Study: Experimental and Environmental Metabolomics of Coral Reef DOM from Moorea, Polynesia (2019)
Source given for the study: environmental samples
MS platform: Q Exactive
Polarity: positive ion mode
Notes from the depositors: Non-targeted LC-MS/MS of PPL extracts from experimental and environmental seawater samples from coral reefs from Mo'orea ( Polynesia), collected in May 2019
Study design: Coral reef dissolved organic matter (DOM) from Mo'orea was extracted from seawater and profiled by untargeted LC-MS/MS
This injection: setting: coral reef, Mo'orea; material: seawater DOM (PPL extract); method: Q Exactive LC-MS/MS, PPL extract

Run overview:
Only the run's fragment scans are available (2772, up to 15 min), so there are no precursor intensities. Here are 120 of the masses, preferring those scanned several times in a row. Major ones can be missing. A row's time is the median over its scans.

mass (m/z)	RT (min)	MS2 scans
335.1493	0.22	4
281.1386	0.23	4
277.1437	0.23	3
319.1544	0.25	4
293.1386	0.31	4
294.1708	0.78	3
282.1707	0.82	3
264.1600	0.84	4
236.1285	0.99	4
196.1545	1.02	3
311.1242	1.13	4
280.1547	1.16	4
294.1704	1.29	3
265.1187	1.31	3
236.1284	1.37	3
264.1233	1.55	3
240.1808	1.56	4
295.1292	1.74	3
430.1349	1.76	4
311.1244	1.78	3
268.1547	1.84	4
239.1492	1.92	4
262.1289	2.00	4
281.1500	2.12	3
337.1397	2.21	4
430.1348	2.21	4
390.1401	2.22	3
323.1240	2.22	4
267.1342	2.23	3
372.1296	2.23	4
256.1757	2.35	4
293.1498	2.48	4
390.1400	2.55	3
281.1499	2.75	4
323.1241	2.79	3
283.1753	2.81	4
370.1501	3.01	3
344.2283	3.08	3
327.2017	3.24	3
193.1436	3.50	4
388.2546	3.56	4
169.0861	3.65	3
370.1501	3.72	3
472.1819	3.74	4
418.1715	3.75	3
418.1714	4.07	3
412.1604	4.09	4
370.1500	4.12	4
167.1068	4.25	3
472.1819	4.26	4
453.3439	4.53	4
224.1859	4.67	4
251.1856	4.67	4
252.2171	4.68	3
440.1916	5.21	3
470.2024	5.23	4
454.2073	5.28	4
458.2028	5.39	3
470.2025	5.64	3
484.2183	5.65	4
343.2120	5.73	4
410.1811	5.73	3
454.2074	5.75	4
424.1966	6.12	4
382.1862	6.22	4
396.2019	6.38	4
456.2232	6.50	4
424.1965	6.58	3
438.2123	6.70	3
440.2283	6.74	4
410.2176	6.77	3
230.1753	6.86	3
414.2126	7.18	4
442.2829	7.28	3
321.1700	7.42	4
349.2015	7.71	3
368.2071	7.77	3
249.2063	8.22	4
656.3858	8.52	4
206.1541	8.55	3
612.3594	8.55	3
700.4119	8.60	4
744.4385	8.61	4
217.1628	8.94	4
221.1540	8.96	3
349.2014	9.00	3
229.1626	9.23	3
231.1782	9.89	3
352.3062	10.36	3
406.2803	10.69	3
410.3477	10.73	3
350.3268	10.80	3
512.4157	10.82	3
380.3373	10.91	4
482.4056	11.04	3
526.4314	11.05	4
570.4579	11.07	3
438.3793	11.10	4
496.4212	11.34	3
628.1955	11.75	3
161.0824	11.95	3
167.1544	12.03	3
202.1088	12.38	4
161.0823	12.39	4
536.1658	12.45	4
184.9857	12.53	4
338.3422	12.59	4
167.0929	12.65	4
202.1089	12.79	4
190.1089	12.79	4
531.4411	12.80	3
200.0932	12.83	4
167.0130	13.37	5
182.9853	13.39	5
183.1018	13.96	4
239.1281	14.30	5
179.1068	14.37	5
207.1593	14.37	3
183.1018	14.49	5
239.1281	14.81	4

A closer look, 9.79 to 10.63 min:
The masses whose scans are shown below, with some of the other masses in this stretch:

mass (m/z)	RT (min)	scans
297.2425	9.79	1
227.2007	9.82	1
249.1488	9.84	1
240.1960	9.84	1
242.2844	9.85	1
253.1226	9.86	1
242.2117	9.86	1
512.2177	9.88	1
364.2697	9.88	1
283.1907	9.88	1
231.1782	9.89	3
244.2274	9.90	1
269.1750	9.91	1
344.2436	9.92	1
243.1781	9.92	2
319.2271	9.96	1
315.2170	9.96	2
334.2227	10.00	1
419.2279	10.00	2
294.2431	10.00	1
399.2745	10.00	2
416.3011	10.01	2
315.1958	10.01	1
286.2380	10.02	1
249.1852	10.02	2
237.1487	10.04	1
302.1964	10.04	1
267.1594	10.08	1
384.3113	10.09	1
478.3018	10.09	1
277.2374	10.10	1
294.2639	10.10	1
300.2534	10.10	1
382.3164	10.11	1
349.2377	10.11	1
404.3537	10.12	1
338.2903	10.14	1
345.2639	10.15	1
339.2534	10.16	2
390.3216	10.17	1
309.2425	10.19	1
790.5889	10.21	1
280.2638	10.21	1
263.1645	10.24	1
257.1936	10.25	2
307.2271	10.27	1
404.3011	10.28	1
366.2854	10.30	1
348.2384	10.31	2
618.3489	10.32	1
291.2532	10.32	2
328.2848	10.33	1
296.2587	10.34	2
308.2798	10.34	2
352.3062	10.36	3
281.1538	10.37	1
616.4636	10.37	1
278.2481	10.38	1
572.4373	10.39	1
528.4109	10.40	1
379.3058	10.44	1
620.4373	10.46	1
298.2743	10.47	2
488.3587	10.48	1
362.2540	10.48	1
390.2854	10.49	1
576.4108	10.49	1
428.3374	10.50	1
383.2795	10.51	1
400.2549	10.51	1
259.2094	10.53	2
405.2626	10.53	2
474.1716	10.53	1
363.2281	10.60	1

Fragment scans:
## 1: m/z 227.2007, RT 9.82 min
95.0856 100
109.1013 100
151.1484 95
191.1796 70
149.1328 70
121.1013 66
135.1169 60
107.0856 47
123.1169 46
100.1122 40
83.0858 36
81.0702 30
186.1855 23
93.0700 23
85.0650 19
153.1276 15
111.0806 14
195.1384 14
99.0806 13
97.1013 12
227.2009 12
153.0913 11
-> C14H27O2+; most likely C14H26O2 as [M+H]+. No structure assigned.
Fragment ions:
- 227.2009 = C14H27O2+ precursor
- 191.1796 = C14H23+ (2 H2O lost)
- 153.1276 = C10H17O+ (C4H10O lost)
- 151.1484 = C11H19+ (C3H8O2 lost)
- 149.1328 = C11H17+
- 123.1169 = C9H15+ (C5H12O2 lost)
- 121.1013 = C9H13+
- 111.0806 = C7H11O+ (C7H16O lost)
- 109.1013 = C8H13+ (C6H14O2 lost)
- 107.0856 = C8H11+
- 99.0806 = C6H11O+ (C8H16O lost)
- 97.1013 = C7H13+ (C7H14O2 lost)
- 95.0856 = C7H11+ (C7H16O2 lost)
- 93.0700 = C7H9+
- 85.0650 = C5H9O+ (C9H18O lost)
- 83.0858 = C6H11+ (C8H16O2 lost)
- 81.0702 = C6H9+ (C8H18O2 lost)

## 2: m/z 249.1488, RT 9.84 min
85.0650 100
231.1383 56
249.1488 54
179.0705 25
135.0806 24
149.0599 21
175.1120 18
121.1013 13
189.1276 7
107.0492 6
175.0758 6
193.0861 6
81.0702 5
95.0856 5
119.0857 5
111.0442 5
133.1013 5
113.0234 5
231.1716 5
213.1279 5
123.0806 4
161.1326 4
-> C15H21O3+; most likely C15H20O3 as [M+H]+. No structure assigned.
Fragment ions:
- 249.1488 = C15H21O3+ precursor
- 231.1383 = C15H19O2+ (H2O lost)
- 213.1279 = C15H17O+ (2 H2O lost)
- 193.0861 = C11H13O3+ (C4H8 lost)
- 189.1276 = C13H17O+ (C2H4O2 lost)
- 179.0705 = C10H11O3+ (C5H10 lost)
- 175.1120 = C12H15O+ (C3H6O2 lost)
- 175.0758 = C11H11O2+ (C4H10O lost)
- 149.0599 = C9H9O2+ (C6H12O lost)
- 135.0806 = C9H11O+ (C6H10O2 lost)
- 133.1013 = C10H13+ (C5H8O3 lost)
- 123.0806 = C8H11O+ (C7H10O2 lost)
- 121.1013 = C9H13+ (C6H8O3 lost)
- 119.0857 = C9H11+ (C6H10O3 lost)
- 113.0234 = C5H5O3+ (C10H16 lost)
- 111.0442 = C6H7O2+ (C9H14O lost)
- 107.0492 = C7H7O+ (C8H14O2 lost)
- 95.0856 = C7H11+ (C8H10O3 lost)
- 85.0650 = C5H9O+ (C10H12O2 lost)
- 81.0702 = C6H9+ (C9H12O3 lost)

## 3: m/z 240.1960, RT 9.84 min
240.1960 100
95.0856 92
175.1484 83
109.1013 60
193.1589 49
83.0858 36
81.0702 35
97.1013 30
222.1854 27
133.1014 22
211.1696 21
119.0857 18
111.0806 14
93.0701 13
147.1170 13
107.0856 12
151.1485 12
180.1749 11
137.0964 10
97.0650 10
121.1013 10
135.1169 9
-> Composition C14H26NO2+; not identified further.
Fragment ions:
- 240.1960 = C14H26NO2+ precursor
- 222.1854 = C14H24NO+ (H2O lost)
- 211.1696 = C13H23O2+ (CH3N lost)
- 193.1589 = C13H21O+ (CH5NO lost)
- 180.1749 = C12H22N+ (C2H4O2 lost)
- 175.1484 = C13H19+
- 151.1485 = C11H19+ (C3H7NO2 lost)
- 147.1170 = C11H15+
- 137.0964 = C9H13O+ (C5H13NO lost)
- 135.1169 = C10H15+ (C4H11NO2 lost)
- 121.1013 = C9H13+ (C5H13NO2 lost)
- 119.0857 = C9H11+
- 111.0806 = C7H11O+ (C7H15NO lost)
- 109.1013 = C8H13+ (C6H13NO2 lost)
- 107.0856 = C8H11+ (C6H15NO2 lost)
- 97.1013 = C7H13+ (C7H13NO2 lost)
- 97.0650 = C6H9O+ (C8H17NO lost)
- 95.0856 = C7H11+ (C7H15NO2 lost)
- 93.0701 = C7H9+ (C7H17NO2 lost)
- 83.0858 = C6H11+ (C8H15NO2 lost)
- 81.0702 = C6H9+ (C8H17NO2 lost)

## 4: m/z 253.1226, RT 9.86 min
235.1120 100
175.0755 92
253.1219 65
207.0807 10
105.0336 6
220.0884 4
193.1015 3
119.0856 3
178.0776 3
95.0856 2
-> C17H17O2+; most likely C17H16O2 as [M+H]+. No structure assigned.
Fragment ions:
- 253.1219 = C17H17O2+ precursor
- 235.1120 = C17H15O+ (H2O lost)
- 207.0807 = C15H11O+ (C2H6O lost)
- 175.0755 = C11H11O2+ (C6H6 lost)
- 105.0336 = C7H5O+ (C10H12O lost)

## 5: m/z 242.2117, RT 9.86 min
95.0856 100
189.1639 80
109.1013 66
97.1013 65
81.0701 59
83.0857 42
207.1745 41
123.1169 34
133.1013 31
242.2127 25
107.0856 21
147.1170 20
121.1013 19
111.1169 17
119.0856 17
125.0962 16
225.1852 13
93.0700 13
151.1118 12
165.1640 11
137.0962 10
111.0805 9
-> Composition C14H28NO2+; not identified further.
Fragment ions:
- 242.2127 = C14H28NO2+ precursor
- 225.1852 = C14H25O2+ (NH3 lost)
- 207.1745 = C14H23O+ (H2O + NH3 lost)
- 189.1639 = C14H21+ (2 H2O + NH3 lost)
- 165.1640 = C12H21+ (C2H7NO2 lost)
- 147.1170 = C11H15+
- 133.1013 = C10H13+
- 125.0962 = C8H13O+ (C6H15NO lost)
- 123.1169 = C9H15+ (C5H13NO2 lost)
- 121.1013 = C9H13+
- 119.0856 = C9H11+
- 111.1169 = C8H15+ (C6H13NO2 lost)
- 111.0805 = C7H11O+ (C7H17NO lost)
- 109.1013 = C8H13+ (C6H15NO2 lost)
- 107.0856 = C8H11+
- 97.1013 = C7H13+ (C7H15NO2 lost)
- 95.0856 = C7H11+ (C7H17NO2 lost)
- 93.0700 = C7H9+
- 83.0857 = C6H11+ (C8H17NO2 lost)
- 81.0701 = C6H9+ (C8H19NO2 lost)

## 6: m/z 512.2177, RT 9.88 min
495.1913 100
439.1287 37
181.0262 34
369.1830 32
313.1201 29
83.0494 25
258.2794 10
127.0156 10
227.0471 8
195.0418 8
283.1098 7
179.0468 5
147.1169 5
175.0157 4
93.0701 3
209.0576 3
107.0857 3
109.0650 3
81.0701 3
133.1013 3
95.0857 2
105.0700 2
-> Level 4: C21H40NO9P2+.
Fragment ions:
- 495.1913 = C21H37O9P2+ (NH3 lost)
- 439.1287 = C17H29O9P2+ (C4H11N lost)
- 369.1830 = C19H30O5P+
- 313.1201 = C15H22O5P+
- 283.1098 = C14H20O4P+
- 258.2794 = C16H36NO+
- 227.0471 = C10H12O4P+
- 195.0418 = C6H12O5P+
- 181.0262 = C5H10O5P+
- 179.0468 = C6H12O4P+
- 147.1169 = C11H15+
- 127.0156 = C2H8O4P+
- 83.0494 = C5H7O+

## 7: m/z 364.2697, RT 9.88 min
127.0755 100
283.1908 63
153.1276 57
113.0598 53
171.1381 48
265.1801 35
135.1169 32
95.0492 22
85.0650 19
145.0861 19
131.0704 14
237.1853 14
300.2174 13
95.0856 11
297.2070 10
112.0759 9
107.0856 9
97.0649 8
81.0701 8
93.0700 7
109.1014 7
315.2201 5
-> C18H38NO6+; most likely C18H34O6 as [M+NH4]+. No structure assigned.
Fragment ions:
- 300.2174 = C16H30NO4+
- 297.2070 = C17H29O4+
- 283.1908 = C16H27O4+
- 265.1801 = C16H25O3+
- 237.1853 = C15H25O2+
- 171.1381 = C10H19O2+ (C8H19NO4 lost)
- 153.1276 = C10H17O+
- 145.0861 = C7H13O3+
- 135.1169 = C10H15+
- 131.0704 = C6H11O3+
- 127.0755 = C7H11O2+
- 113.0598 = C6H9O2+
- 109.1014 = C8H13+
- 107.0856 = C8H11+
- 97.0649 = C6H9O+
- 95.0856 = C7H11+
- 95.0492 = C6H7O+
- 93.0700 = C7H9+
- 85.0650 = C5H9O+
- 81.0701 = C6H9+

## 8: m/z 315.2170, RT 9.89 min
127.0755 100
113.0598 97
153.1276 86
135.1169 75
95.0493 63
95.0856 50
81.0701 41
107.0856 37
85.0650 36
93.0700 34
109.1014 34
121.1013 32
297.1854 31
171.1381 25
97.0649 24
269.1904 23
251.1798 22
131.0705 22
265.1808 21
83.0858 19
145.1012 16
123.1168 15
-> Composition C17H31O5+; not identified further.
Fragment ions:
- 265.1808 = C16H25O3+
- 171.1381 = C10H19O2+ (C7H12O3 lost)
- 153.1276 = C10H17O+ (C7H14O4 lost)
- 145.1012 = C11H13+
- 135.1169 = C10H15+ (C7H16O5 lost)
- 131.0705 = C6H11O3+ (C11H20O2 lost)
- 127.0755 = C7H11O2+ (C10H20O3 lost)
- 123.1168 = C9H15+ (C8H16O5 lost)
- 121.1013 = C9H13+ (C8H18O5 lost)
- 113.0598 = C6H9O2+
- 109.1014 = C8H13+
- 107.0856 = C8H11+
- 97.0649 = C6H9O+
- 95.0856 = C7H11+
- 95.0493 = C6H7O+
- 93.0700 = C7H9+
- 85.0650 = C5H9O+
- 83.0858 = C6H11+
- 81.0701 = C6H9+

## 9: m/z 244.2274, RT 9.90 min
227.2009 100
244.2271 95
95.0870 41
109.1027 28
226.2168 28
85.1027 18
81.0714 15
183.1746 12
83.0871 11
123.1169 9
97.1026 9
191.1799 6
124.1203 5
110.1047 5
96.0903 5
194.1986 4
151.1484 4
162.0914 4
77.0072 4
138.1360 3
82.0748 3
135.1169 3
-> Tentatively the lipid NAE 12:0 (C14H29NO2, [M+H]+). This scan alone may not settle the call.
Fragment ions:
- 244.2271 = C14H30NO2+ precursor
- 227.2009 = C14H27O2+ (NH3 lost)
- 226.2168 = C14H28NO+ (H2O lost)
- 191.1799 = C14H23+ (2 H2O + NH3 lost)
- 183.1746 = C12H23O+ (C2H7NO lost)
- 123.1169 = C9H15+

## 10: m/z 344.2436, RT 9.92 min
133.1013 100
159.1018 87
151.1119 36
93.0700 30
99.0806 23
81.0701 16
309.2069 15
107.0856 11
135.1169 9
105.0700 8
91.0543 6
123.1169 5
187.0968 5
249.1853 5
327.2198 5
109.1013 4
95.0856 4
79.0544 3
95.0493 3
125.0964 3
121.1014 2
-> Composition C18H34NO5+; not identified further.
Fragment ions:
- 309.2069 = C18H29O4+ (H2O + NH3 lost)
- 249.1853 = C16H25O2+
- 187.0968 = C9H15O4+ (C9H19NO lost)
- 159.1018 = C8H15O3+ (C10H19NO2 lost)
- 151.1119 = C10H15O+ (C8H19NO4 lost)
- 135.1169 = C10H15+
- 133.1013 = C10H13+
- 123.1169 = C9H15+
- 109.1013 = C8H13+
- 107.0856 = C8H11+
- 105.0700 = C8H9+
- 99.0806 = C6H11O+
- 93.0700 = C7H9+
- 91.0543 = C7H7+
- 81.0701 = C6H9+

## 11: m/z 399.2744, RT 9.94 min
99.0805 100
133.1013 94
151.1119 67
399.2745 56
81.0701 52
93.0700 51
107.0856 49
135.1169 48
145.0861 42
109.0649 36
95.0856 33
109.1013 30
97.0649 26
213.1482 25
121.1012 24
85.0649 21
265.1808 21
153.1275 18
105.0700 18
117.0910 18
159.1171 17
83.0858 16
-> Composition C22H39O6+; not identified further.
Fragment ions:
- 399.2745 = C22H39O6+ precursor
- 265.1808 = C16H25O3+ (C6H14O3 lost)
- 213.1482 = C12H21O3+ (C10H18O3 lost)
- 159.1171 = C12H15+
- 153.1275 = C10H17O+
- 151.1119 = C10H15O+
- 145.0861 = C7H13O3+
- 135.1169 = C10H15+
- 133.1013 = C10H13+
- 121.1012 = C9H13+
- 117.0910 = C6H13O2+
- 109.1013 = C8H13+
- 109.0649 = C7H9O+
- 107.0856 = C8H11+
- 105.0700 = C8H9+
- 99.0805 = C6H11O+
- 97.0649 = C6H9O+
- 95.0856 = C7H11+
- 93.0700 = C7H9+
- 85.0649 = C5H9O+
- 83.0858 = C6H11+
- 81.0701 = C6H9+

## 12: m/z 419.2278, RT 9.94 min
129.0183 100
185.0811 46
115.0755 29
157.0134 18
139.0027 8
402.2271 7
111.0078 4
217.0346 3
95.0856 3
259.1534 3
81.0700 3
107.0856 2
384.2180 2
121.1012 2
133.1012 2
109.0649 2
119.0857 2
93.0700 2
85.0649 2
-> C20H35O9+; most likely C20H34O9 as [M+H]+. No structure assigned.
Chance of each structure for C20H34O9 [M+H]+:
- 0.09 CCCCOC(=O)COC(=O)CC(O)(CC(=O)OCCCC)C(=O)OCCCC
- 0.07 CCCCOC(=O)COC(=O)C(O)(CC(=O)OCCCC)CC(=O)OCCCC
- 0.84 none of these
Fragment ions:
- 185.0811 = C9H13O4+
- 157.0134 = C6H5O5+
- 129.0183 = C5H5O4+
- 115.0755 = C6H11O2+

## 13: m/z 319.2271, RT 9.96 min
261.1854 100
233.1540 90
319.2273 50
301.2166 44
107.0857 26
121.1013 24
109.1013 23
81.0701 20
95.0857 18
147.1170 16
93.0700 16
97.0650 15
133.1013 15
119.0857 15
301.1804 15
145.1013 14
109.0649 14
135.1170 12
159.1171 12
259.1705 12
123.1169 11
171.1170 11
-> Composition C20H31O3+; not identified further.
Fragment ions:
- 319.2273 = C20H31O3+ precursor
- 301.2166 = C20H29O2+ (H2O lost)
- 261.1854 = C17H25O2+ (C3H6O lost)
- 259.1705 = C17H23O2+ (C3H8O lost)
- 233.1540 = C15H21O2+ (C5H10O lost)
- 171.1170 = C13H15+ (C7H16O3 lost)
- 159.1171 = C12H15+ (C8H16O3 lost)
- 147.1170 = C11H15+ (C9H16O3 lost)
- 145.1013 = C11H13+ (C9H18O3 lost)
- 135.1170 = C10H15+ (C10H16O3 lost)
- 133.1013 = C10H13+ (C10H18O3 lost)
- 123.1169 = C9H15+ (C11H16O3 lost)
- 121.1013 = C9H13+ (C11H18O3 lost)
- 119.0857 = C9H11+
- 109.1013 = C8H13+
- 109.0649 = C7H9O+
- 107.0857 = C8H11+
- 97.0650 = C6H9O+
- 95.0857 = C7H11+
- 93.0700 = C7H9+
- 81.0701 = C6H9+

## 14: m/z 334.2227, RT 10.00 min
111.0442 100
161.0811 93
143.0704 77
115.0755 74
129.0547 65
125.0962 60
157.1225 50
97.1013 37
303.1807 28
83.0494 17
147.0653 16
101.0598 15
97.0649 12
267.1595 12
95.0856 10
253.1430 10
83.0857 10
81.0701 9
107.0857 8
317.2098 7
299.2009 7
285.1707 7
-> Composition C16H32NO6+; not identified further. Class: Fatty Acyls.
Fragment ions:
- 303.1807 = C15H27O6+ (CH5N lost)
- 285.1707 = C15H25O5+
- 267.1595 = C15H23O4+
- 253.1430 = C14H21O4+
- 161.0811 = C7H13O4+ (C9H19NO2 lost)
- 157.1225 = C9H17O2+ (C7H15NO4 lost)
- 147.0653 = C6H11O4+ (C10H21NO2 lost)
- 143.0704 = C7H11O3+ (C9H21NO3 lost)
- 129.0547 = C6H9O3+
- 125.0962 = C8H13O+
- 115.0755 = C6H11O2+
- 111.0442 = C6H7O2+
- 107.0857 = C8H11+
- 101.0598 = C5H9O2+
- 97.1013 = C7H13+
- 97.0649 = C6H9O+
- 95.0856 = C7H11+
- 83.0857 = C6H11+
- 83.0494 = C5H7O+
- 81.0701 = C6H9+

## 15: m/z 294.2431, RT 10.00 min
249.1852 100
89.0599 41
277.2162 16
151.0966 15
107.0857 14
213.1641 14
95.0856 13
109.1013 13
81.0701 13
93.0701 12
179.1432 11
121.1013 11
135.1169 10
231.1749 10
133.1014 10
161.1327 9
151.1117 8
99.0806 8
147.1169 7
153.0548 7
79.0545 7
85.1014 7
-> Composition C18H32NO2+; not identified further.
Fragment ions:
- 277.2162 = C18H29O2+ (NH3 lost)
- 249.1852 = C16H25O2+ (C2H7N lost)
- 231.1749 = C16H23O+
- 213.1641 = C16H21+
- 179.1432 = C12H19O+ (C6H13NO lost)
- 161.1327 = C12H17+ (C6H15NO2 lost)
- 151.1117 = C10H15O+ (C8H17NO lost)
- 147.1169 = C11H15+ (C7H17NO2 lost)
- 135.1169 = C10H15+ (C8H17NO2 lost)
- 133.1014 = C10H13+ (C8H19NO2 lost)
- 121.1013 = C9H13+ (C9H19NO2 lost)
- 109.1013 = C8H13+ (C10H19NO2 lost)
- 107.0857 = C8H11+ (C10H21NO2 lost)
- 99.0806 = C6H11O+ (C12H21NO lost)
- 95.0856 = C7H11+ (C11H21NO2 lost)
- 93.0701 = C7H9+
- 85.1014 = C6H13+
- 81.0701 = C6H9+
- 79.0545 = C6H7+

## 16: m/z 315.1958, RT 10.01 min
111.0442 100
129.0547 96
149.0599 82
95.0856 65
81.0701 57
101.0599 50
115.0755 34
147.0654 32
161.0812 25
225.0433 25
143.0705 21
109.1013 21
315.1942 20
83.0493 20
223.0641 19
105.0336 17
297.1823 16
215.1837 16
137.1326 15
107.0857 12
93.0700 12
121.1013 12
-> Composition C20H27O3+; not identified further.
Fragment ions:
- 315.1942 = C20H27O3+ precursor
- 149.0599 = C9H9O2+ (C11H18O lost)
- 143.0705 = C7H11O3+ (C13H16 lost)
- 137.1326 = C10H17+ (C10H10O3 lost)
- 129.0547 = C6H9O3+ (C14H18 lost)
- 121.1013 = C9H13+ (C11H14O3 lost)
- 115.0755 = C6H11O2+
- 111.0442 = C6H7O2+
- 109.1013 = C8H13+
- 107.0857 = C8H11+
- 105.0336 = C7H5O+
- 101.0599 = C5H9O2+
- 95.0856 = C7H11+
- 93.0700 = C7H9+
- 83.0493 = C5H7O+
- 81.0701 = C6H9+

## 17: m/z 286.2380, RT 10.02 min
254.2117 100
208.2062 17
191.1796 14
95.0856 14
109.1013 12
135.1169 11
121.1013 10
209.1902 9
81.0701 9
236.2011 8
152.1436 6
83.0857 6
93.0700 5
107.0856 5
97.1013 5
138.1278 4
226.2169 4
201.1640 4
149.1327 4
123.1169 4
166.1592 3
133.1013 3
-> C16H32NO3+; most likely C16H31NO3 as [M+H]+. No structure assigned.
Fragment ions:
- 254.2117 = C15H28NO2+ (CH4O lost)
- 236.2011 = C15H26NO+
- 226.2169 = C14H28NO+ (C2H4O2 lost)
- 209.1902 = C14H25O+ (C2H7NO2 lost)
- 208.2062 = C14H26N+ (C2H6O3 lost)
- 191.1796 = C14H23+
- 152.1436 = C10H18N+ (C6H14O3 lost)
- 138.1278 = C9H16N+ (C7H16O3 lost)
- 135.1169 = C10H15+
- 121.1013 = C9H13+
- 109.1013 = C8H13+ (C8H19NO3 lost)
- 107.0856 = C8H11+
- 97.1013 = C7H13+ (C9H19NO3 lost)
- 95.0856 = C7H11+ (C9H21NO3 lost)
- 93.0700 = C7H9+
- 83.0857 = C6H11+
- 81.0701 = C6H9+

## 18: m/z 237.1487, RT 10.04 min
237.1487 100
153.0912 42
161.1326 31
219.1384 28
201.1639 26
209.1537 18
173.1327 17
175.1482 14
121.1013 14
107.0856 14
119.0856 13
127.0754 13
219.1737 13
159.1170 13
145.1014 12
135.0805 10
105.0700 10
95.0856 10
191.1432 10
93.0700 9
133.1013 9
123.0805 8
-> Composition C14H21O3+; not identified further.
Fragment ions:
- 237.1487 = C14H21O3+ precursor
- 219.1384 = C14H19O2+ (H2O lost)
- 209.1537 = C13H21O2+ (CO lost)
- 191.1432 = C13H19O+ (CH2O2 lost)
- 175.1482 = C13H19+ (CH2O3 lost)
- 173.1327 = C13H17+ (CH2O2 + H2O lost)
- 161.1326 = C12H17+ (C2H4O3 lost)
- 159.1170 = C12H15+ (C2H6O3 lost)
- 153.0912 = C9H13O2+ (C5H8O lost)
- 145.1014 = C11H13+ (C3H8O3 lost)
- 135.0805 = C9H11O+ (C5H10O2 lost)
- 133.1013 = C10H13+ (C4H8O3 lost)
- 127.0754 = C7H11O2+ (C7H10O lost)
- 123.0805 = C8H11O+ (C6H10O2 lost)
- 121.1013 = C9H13+ (C5H8O3 lost)
- 119.0856 = C9H11+ (C5H10O3 lost)
- 107.0856 = C8H11+ (C6H10O3 lost)
- 105.0700 = C8H9+ (C6H12O3 lost)
- 95.0856 = C7H11+ (C7H10O3 lost)
- 93.0700 = C7H9+ (C7H12O3 lost)

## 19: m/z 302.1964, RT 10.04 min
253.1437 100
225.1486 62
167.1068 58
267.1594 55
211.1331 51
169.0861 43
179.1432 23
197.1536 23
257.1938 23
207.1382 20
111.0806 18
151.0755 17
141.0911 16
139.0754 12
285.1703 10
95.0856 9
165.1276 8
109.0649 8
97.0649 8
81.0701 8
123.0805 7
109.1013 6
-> Composition C15H28NO5+; not identified further.
Fragment ions:
- 285.1703 = C15H25O5+ (NH3 lost)
- 267.1594 = C15H23O4+ (H2O + NH3 lost)
- 253.1437 = C14H21O4+
- 225.1486 = C13H21O3+ (C2H7NO2 lost)
- 211.1331 = C12H19O3+ (C3H9NO2 lost)
- 207.1382 = C13H19O2+
- 197.1536 = C12H21O2+ (C3H7NO3 lost)
- 179.1432 = C12H19O+ (C3H9NO4 lost)
- 169.0861 = C9H13O3+ (C6H15NO2 lost)
- 167.1068 = C10H15O2+ (C5H13NO3 lost)
- 165.1276 = C11H17O+ (C4H11NO4 lost)
- 151.0755 = C9H11O2+
- 141.0911 = C8H13O2+ (C7H15NO3 lost)
- 139.0754 = C8H11O2+ (C7H17NO3 lost)
- 123.0805 = C8H11O+ (C7H17NO4 lost)
- 111.0806 = C7H11O+ (C8H17NO4 lost)
- 109.1013 = C8H13+ (C7H15NO5 lost)
- 109.0649 = C7H9O+ (C8H19NO4 lost)
- 97.0649 = C6H9O+
- 95.0856 = C7H11+
- 81.0701 = C6H9+

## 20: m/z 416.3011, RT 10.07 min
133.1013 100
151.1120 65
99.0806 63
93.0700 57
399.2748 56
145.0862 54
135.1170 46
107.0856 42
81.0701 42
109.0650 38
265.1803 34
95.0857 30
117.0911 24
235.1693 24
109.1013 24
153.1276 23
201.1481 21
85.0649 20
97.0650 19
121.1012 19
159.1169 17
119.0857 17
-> C22H42NO6+; most likely C22H38O6 as [M+NH4]+. No structure assigned.
Fragment ions:
- 399.2748 = C22H39O6+ (NH3 lost)
- 201.1481 = C11H21O3+
- 159.1169 = C12H15+
- 153.1276 = C10H17O+
- 151.1120 = C10H15O+
- 145.0862 = C7H13O3+
- 135.1170 = C10H15+
- 133.1013 = C10H13+
- 121.1012 = C9H13+
- 119.0857 = C9H11+
- 117.0911 = C6H13O2+
- 109.1013 = C8H13+
- 109.0650 = C7H9O+
- 107.0856 = C8H11+
- 99.0806 = C6H11O+
- 97.0650 = C6H9O+
- 95.0857 = C7H11+
- 93.0700 = C7H9+
- 85.0649 = C5H9O+
- 81.0701 = C6H9+

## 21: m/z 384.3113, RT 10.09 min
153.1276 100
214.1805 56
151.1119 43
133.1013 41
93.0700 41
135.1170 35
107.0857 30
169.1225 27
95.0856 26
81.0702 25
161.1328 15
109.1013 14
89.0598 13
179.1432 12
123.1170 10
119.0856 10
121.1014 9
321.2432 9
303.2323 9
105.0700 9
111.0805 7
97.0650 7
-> Composition C22H42NO4+; not identified further.
Fragment ions:
- 321.2432 = C20H33O3+
- 303.2323 = C20H31O2+
- 214.1805 = C12H24NO2+ (C10H18O2 lost)
- 179.1432 = C12H19O+
- 169.1225 = C10H17O2+
- 161.1328 = C12H17+
- 153.1276 = C10H17O+
- 151.1119 = C10H15O+
- 135.1170 = C10H15+
- 133.1013 = C10H13+
- 123.1170 = C9H15+
- 121.1014 = C9H13+
- 119.0856 = C9H11+
- 111.0805 = C7H11O+
- 109.1013 = C8H13+
- 107.0857 = C8H11+
- 105.0700 = C8H9+
- 97.0650 = C6H9O+
- 95.0856 = C7H11+
- 93.0700 = C7H9+
- 81.0702 = C6H9+

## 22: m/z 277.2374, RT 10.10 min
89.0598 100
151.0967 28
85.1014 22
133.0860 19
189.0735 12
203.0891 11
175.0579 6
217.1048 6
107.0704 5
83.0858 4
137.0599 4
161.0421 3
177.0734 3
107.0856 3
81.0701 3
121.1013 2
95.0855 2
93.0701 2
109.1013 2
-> Likely 2-[2-(2-nonoxyethoxy)ethoxy]ethanol, CCCCCCCCCOCCOCCOCCO (C15H32O4, [M+H]+). Class: Organooxygen compounds.
Chance of each structure for C15H32O4 [M+H]+:
- 0.71 2-[2-(2-nonoxyethoxy)ethoxy]ethanol, CCCCCCCCCOCCOCCOCCO
- 0.03 2-[2-[2-(2-methyloctoxy)ethoxy]ethoxy]ethanol, CCCCCCC(C)COCCOCCOCCO
- 0.26 none of these
Fragment ions:
- 151.0967 = C6H15O4+ from *OCCOCCOCCO
- 107.0704 = C4H11O3+ from *OCCOCCO
- 85.1014 = C6H13+ from *CCCCCC
- 83.0858 = C6H11+

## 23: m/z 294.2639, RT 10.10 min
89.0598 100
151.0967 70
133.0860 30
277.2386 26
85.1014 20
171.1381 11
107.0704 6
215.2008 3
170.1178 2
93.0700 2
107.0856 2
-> Appears at about the same time as scan 22, and together they fit one molecule, C15H32O4, as [M+H]+ there and [M+NH4]+ here. That would make the ion C15H36NO4+.
Chance of each structure for C15H32O4 [M+NH4]+:
- 0.45 2-[2-(2-nonoxyethoxy)ethoxy]ethanol, CCCCCCCCCOCCOCCOCCO
- 0.04 2-[2-[2-(7-methyloctoxy)ethoxy]ethoxy]ethanol, CC(C)CCCCCCOCCOCCOCCO
- 0.51 none of these
Fragment ions:
- 277.2386 = C15H33O4+ (NH3 lost)
- 151.0967 = C6H15O4+ (C9H21N lost)
- 107.0704 = C4H11O3+ (C11H25NO lost)
- 85.1014 = C6H13+

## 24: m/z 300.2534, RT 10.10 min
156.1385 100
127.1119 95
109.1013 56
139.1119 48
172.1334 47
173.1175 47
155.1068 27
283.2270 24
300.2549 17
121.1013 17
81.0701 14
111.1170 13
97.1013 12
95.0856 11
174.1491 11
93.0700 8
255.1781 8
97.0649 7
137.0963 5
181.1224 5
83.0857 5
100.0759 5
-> Composition C17H34NO3+; not identified further.
Fragment ions:
- 300.2549 = C17H34NO3+ precursor
- 283.2270 = C17H31O3+ (NH3 lost)
- 174.1491 = C9H20NO2+ (C8H14O lost)
- 173.1175 = C9H17O3+ (C8H17N lost)
- 172.1334 = C9H18NO2+ (C8H16O lost)
- 156.1385 = C9H18NO+ (C8H16O2 lost)
- 155.1068 = C9H15O2+ (C8H19NO lost)
- 139.1119 = C9H15O+ (C8H19NO2 lost)
- 137.0963 = C9H13O+
- 127.1119 = C8H15O+ (C9H19NO2 lost)
- 121.1013 = C9H13+
- 111.1170 = C8H15+ (C9H19NO3 lost)
- 109.1013 = C8H13+ (C9H21NO3 lost)
- 100.0759 = C5H10NO+
- 97.1013 = C7H13+
- 97.0649 = C6H9O+
- 95.0856 = C7H11+
- 93.0700 = C7H9+
- 83.0857 = C6H11+
- 81.0701 = C6H9+

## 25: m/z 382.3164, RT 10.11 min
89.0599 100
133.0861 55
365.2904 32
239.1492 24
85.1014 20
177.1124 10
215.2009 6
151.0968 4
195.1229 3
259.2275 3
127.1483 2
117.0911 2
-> C19H44NO6+; most likely C19H40O6 as [M+NH4]+. No structure assigned. Class: Organooxygen compounds.
Fragment ions:
- 365.2904 = C19H41O6+ (NH3 lost)
- 239.1492 = C10H23O6+ (C9H21N lost)
- 177.1124 = C8H17O4+
- 133.0861 = C6H13O3+
- 89.0599 = C4H9O2+
- 85.1014 = C6H13+

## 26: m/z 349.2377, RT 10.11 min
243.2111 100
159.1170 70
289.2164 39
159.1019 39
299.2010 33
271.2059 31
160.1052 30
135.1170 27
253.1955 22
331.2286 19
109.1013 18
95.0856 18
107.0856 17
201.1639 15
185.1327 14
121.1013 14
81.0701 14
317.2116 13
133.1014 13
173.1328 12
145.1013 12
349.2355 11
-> C21H33O4+; most likely C21H32O4 as [M+H]+. No structure assigned.
Fragment ions:
- 349.2355 = C21H33O4+ precursor
- 317.2116 = C20H29O3+ (CH4O lost)
- 299.2010 = C20H27O2+
- 289.2164 = C19H29O2+ (C2H4O2 lost)
- 271.2059 = C19H27O+ (C2H6O3 lost)
- 253.1955 = C19H25+
- 243.2111 = C18H27+ (C3H6O4 lost)
- 201.1639 = C15H21+ (C6H12O4 lost)
- 185.1327 = C14H17+ (C7H16O4 lost)
- 173.1328 = C13H17+ (C8H16O4 lost)
- 159.1170 = C12H15+ (C9H18O4 lost)
- 159.1019 = C8H15O3+ (C13H18O lost)
- 145.1013 = C11H13+
- 135.1170 = C10H15+
- 133.1014 = C10H13+
- 121.1013 = C9H13+
- 109.1013 = C8H13+
- 107.0856 = C8H11+
- 95.0856 = C7H11+
- 81.0701 = C6H9+

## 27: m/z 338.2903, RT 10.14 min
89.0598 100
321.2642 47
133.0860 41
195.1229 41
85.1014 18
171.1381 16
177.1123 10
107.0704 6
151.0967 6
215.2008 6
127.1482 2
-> C17H40NO5+; most likely C17H36O5 as [M+NH4]+. No structure assigned. Class: Organooxygen compounds.
Chance of each structure for C17H36O5 [M+NH4]+:
- 0.34 2-[2-[2-(2-nonoxyethoxy)ethoxy]ethoxy]ethanol, CCCCCCCCCOCCOCCOCCOCCO
- 0.06 2-[2-[2-[2-(7-methyloctoxy)ethoxy]ethoxy]ethoxy]ethanol, CC(C)CCCCCCOCCOCCOCCOCCO
- 0.60 none of these
Fragment ions:
- 321.2642 = C17H37O5+ (NH3 lost)
- 195.1229 = C8H19O5+ (C9H21N lost)
- 171.1381 = C10H19O2+
- 151.0967 = C6H15O4+ (C11H25NO lost)
- 107.0704 = C4H11O3+
- 85.1014 = C6H13+

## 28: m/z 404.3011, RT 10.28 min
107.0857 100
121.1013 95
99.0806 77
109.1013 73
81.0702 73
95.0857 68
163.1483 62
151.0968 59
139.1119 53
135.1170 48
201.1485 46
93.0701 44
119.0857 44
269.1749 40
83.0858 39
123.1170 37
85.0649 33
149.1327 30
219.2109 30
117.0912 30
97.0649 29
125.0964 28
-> Best ion formula, uncertain: C21H42NO6+. This scan alone may not settle the call.
Fragment ions:
- 219.2109 = C16H27+
- 201.1485 = C11H21O3+
- 163.1483 = C12H19+
- 151.0968 = C6H15O4+
- 149.1327 = C11H17+
- 139.1119 = C9H15O+
- 135.1170 = C10H15+
- 125.0964 = C8H13O+
- 123.1170 = C9H15+
- 121.1013 = C9H13+
- 119.0857 = C9H11+
- 117.0912 = C6H13O2+
- 109.1013 = C8H13+
- 107.0857 = C8H11+
- 99.0806 = C6H11O+
- 97.0649 = C6H9O+
- 95.0857 = C7H11+
- 93.0701 = C7H9+
- 85.0649 = C5H9O+
- 83.0858 = C6H11+
- 81.0702 = C6H9+

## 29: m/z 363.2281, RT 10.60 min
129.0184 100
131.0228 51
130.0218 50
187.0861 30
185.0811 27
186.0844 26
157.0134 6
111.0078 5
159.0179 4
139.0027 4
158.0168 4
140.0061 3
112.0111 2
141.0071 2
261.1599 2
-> Fragments with one fitting formula: 157.0134 C6H5O5+, 129.0184 C5H5O4+, 111.0078 C5H3O3+.

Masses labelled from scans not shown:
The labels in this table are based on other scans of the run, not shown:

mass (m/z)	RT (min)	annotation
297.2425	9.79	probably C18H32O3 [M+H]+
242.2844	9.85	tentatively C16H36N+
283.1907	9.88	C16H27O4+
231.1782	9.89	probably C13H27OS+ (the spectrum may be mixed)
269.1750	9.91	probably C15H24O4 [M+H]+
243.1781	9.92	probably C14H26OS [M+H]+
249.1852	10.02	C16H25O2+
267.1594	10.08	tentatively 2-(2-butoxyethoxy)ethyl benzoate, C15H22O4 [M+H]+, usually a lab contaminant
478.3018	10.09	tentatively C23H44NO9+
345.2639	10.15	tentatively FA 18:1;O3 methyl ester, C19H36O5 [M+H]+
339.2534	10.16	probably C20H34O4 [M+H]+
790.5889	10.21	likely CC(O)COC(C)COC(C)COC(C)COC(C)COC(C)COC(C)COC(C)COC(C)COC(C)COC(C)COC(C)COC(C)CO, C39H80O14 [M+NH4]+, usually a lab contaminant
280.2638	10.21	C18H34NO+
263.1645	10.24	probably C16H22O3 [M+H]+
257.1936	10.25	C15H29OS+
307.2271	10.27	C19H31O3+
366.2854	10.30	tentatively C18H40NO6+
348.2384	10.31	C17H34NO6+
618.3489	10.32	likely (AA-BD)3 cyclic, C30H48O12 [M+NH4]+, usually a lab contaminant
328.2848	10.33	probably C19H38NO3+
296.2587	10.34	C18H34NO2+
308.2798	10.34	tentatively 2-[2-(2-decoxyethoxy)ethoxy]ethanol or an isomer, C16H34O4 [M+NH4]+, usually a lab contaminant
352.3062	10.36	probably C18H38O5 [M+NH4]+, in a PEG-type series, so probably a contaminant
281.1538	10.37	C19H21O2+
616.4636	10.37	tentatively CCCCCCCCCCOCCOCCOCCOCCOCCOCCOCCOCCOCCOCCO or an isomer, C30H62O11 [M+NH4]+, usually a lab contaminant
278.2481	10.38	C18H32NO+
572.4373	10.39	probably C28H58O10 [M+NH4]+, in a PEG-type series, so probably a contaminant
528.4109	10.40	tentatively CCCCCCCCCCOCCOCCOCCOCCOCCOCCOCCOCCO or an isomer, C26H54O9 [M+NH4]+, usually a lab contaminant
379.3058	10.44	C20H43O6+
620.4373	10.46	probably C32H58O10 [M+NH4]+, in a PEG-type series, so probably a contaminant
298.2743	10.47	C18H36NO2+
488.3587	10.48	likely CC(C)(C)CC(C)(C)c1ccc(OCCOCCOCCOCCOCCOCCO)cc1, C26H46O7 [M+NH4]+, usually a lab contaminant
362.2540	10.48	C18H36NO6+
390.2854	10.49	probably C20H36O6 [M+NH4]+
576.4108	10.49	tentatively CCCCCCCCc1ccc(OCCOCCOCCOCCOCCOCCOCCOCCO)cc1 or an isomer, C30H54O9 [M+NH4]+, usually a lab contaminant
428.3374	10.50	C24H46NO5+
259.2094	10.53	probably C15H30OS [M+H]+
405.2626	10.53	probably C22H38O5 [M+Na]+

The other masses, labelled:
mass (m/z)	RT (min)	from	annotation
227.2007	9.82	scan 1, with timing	probably [M+H-NH3]+ of the molecule that gives 244.2274 (tentatively NAE 12:0)
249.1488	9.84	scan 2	probably C15H20O3 [M+H]+
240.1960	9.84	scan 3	C14H26NO2+
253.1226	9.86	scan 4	probably C17H16O2 [M+H]+
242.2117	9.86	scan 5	C14H28NO2+
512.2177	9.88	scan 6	C21H40NO9P2+
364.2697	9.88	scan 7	probably C18H34O6 [M+NH4]+
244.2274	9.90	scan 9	tentatively NAE 12:0, C14H29NO2 [M+H]+
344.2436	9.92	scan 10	C18H34NO5+
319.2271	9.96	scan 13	C20H31O3+
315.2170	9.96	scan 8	C17H31O5+
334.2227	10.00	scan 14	C16H32NO6+
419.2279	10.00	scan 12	probably C20H34O9 [M+H]+
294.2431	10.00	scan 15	C18H32NO2+
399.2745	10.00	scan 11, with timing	probably [M+H]+ of the molecule that gives 416.3011 (C22H38O6)
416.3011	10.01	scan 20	probably C22H38O6 [M+NH4]+
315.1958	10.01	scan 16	C20H27O3+
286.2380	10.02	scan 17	probably C16H31NO3 [M+H]+
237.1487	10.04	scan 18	C14H21O3+
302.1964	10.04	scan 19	C15H28NO5+
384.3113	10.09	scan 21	C22H42NO4+
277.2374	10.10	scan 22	likely 2-[2-(2-nonoxyethoxy)ethoxy]ethanol, C15H32O4 [M+H]+, usually a lab contaminant
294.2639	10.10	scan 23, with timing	probably [M+NH4]+ of the molecule that gives 277.2374 (likely 2-[2-(2-nonoxyethoxy)ethoxy]ethanol), usually a lab contaminant
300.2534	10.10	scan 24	C17H34NO3+
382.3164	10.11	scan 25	probably C19H40O6 [M+NH4]+
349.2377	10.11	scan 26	probably C21H32O4 [M+H]+
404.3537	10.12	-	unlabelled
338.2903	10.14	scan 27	probably C17H36O5 [M+NH4]+
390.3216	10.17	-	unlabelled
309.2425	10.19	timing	probably [M+H-2H2O]+ of the molecule that gives 345.2639 (tentatively FA 18:1;O3 methyl ester)
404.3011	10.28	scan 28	tentatively C21H42NO6+
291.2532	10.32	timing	probably [M+H]+ of the molecule that gives 308.2798 (tentatively 2-[2-(2-decoxyethoxy)ethoxy]ethanol or an isomer), usually a lab contaminant
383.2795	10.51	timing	probably [M+H]+ of the molecule that gives 405.2626 (C22H38O5)
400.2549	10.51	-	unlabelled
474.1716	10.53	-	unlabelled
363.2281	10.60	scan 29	unlabelled

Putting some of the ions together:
- At 9.90 min, 2 masses probably come from one molecule, tentatively NAE 12:0 (C14H29NO2): 244.2274 [M+H]+ and 227.2007 [M+H-NH3]+.
- At 10.01 min, 2 masses probably come from one molecule, C22H38O6: 416.3011 [M+NH4]+ and 399.2745 [M+H]+.
- At 10.10 min, 2 masses probably come from one molecule, likely 2-[2-(2-nonoxyethoxy)ethoxy]ethanol (C15H32O4), usually a lab contaminant: 277.2374 [M+H]+ and 294.2639 [M+NH4]+.
- At 10.15 min, 2 masses probably come from one molecule, tentatively FA 18:1;O3 methyl ester (C19H36O5): 345.2639 [M+H]+ and 309.2425 [M+H-2H2O]+.
- At 10.34 min, 2 masses probably come from one molecule, tentatively 2-[2-(2-decoxyethoxy)ethoxy]ethanol or an isomer (C16H34O4), usually a lab contaminant: 308.2798 [M+NH4]+ and 291.2532 [M+H]+.
- At 10.53 min, 2 masses probably come from one molecule, C22H38O5: 405.2626 [M+Na]+ and 383.2795 [M+H]+.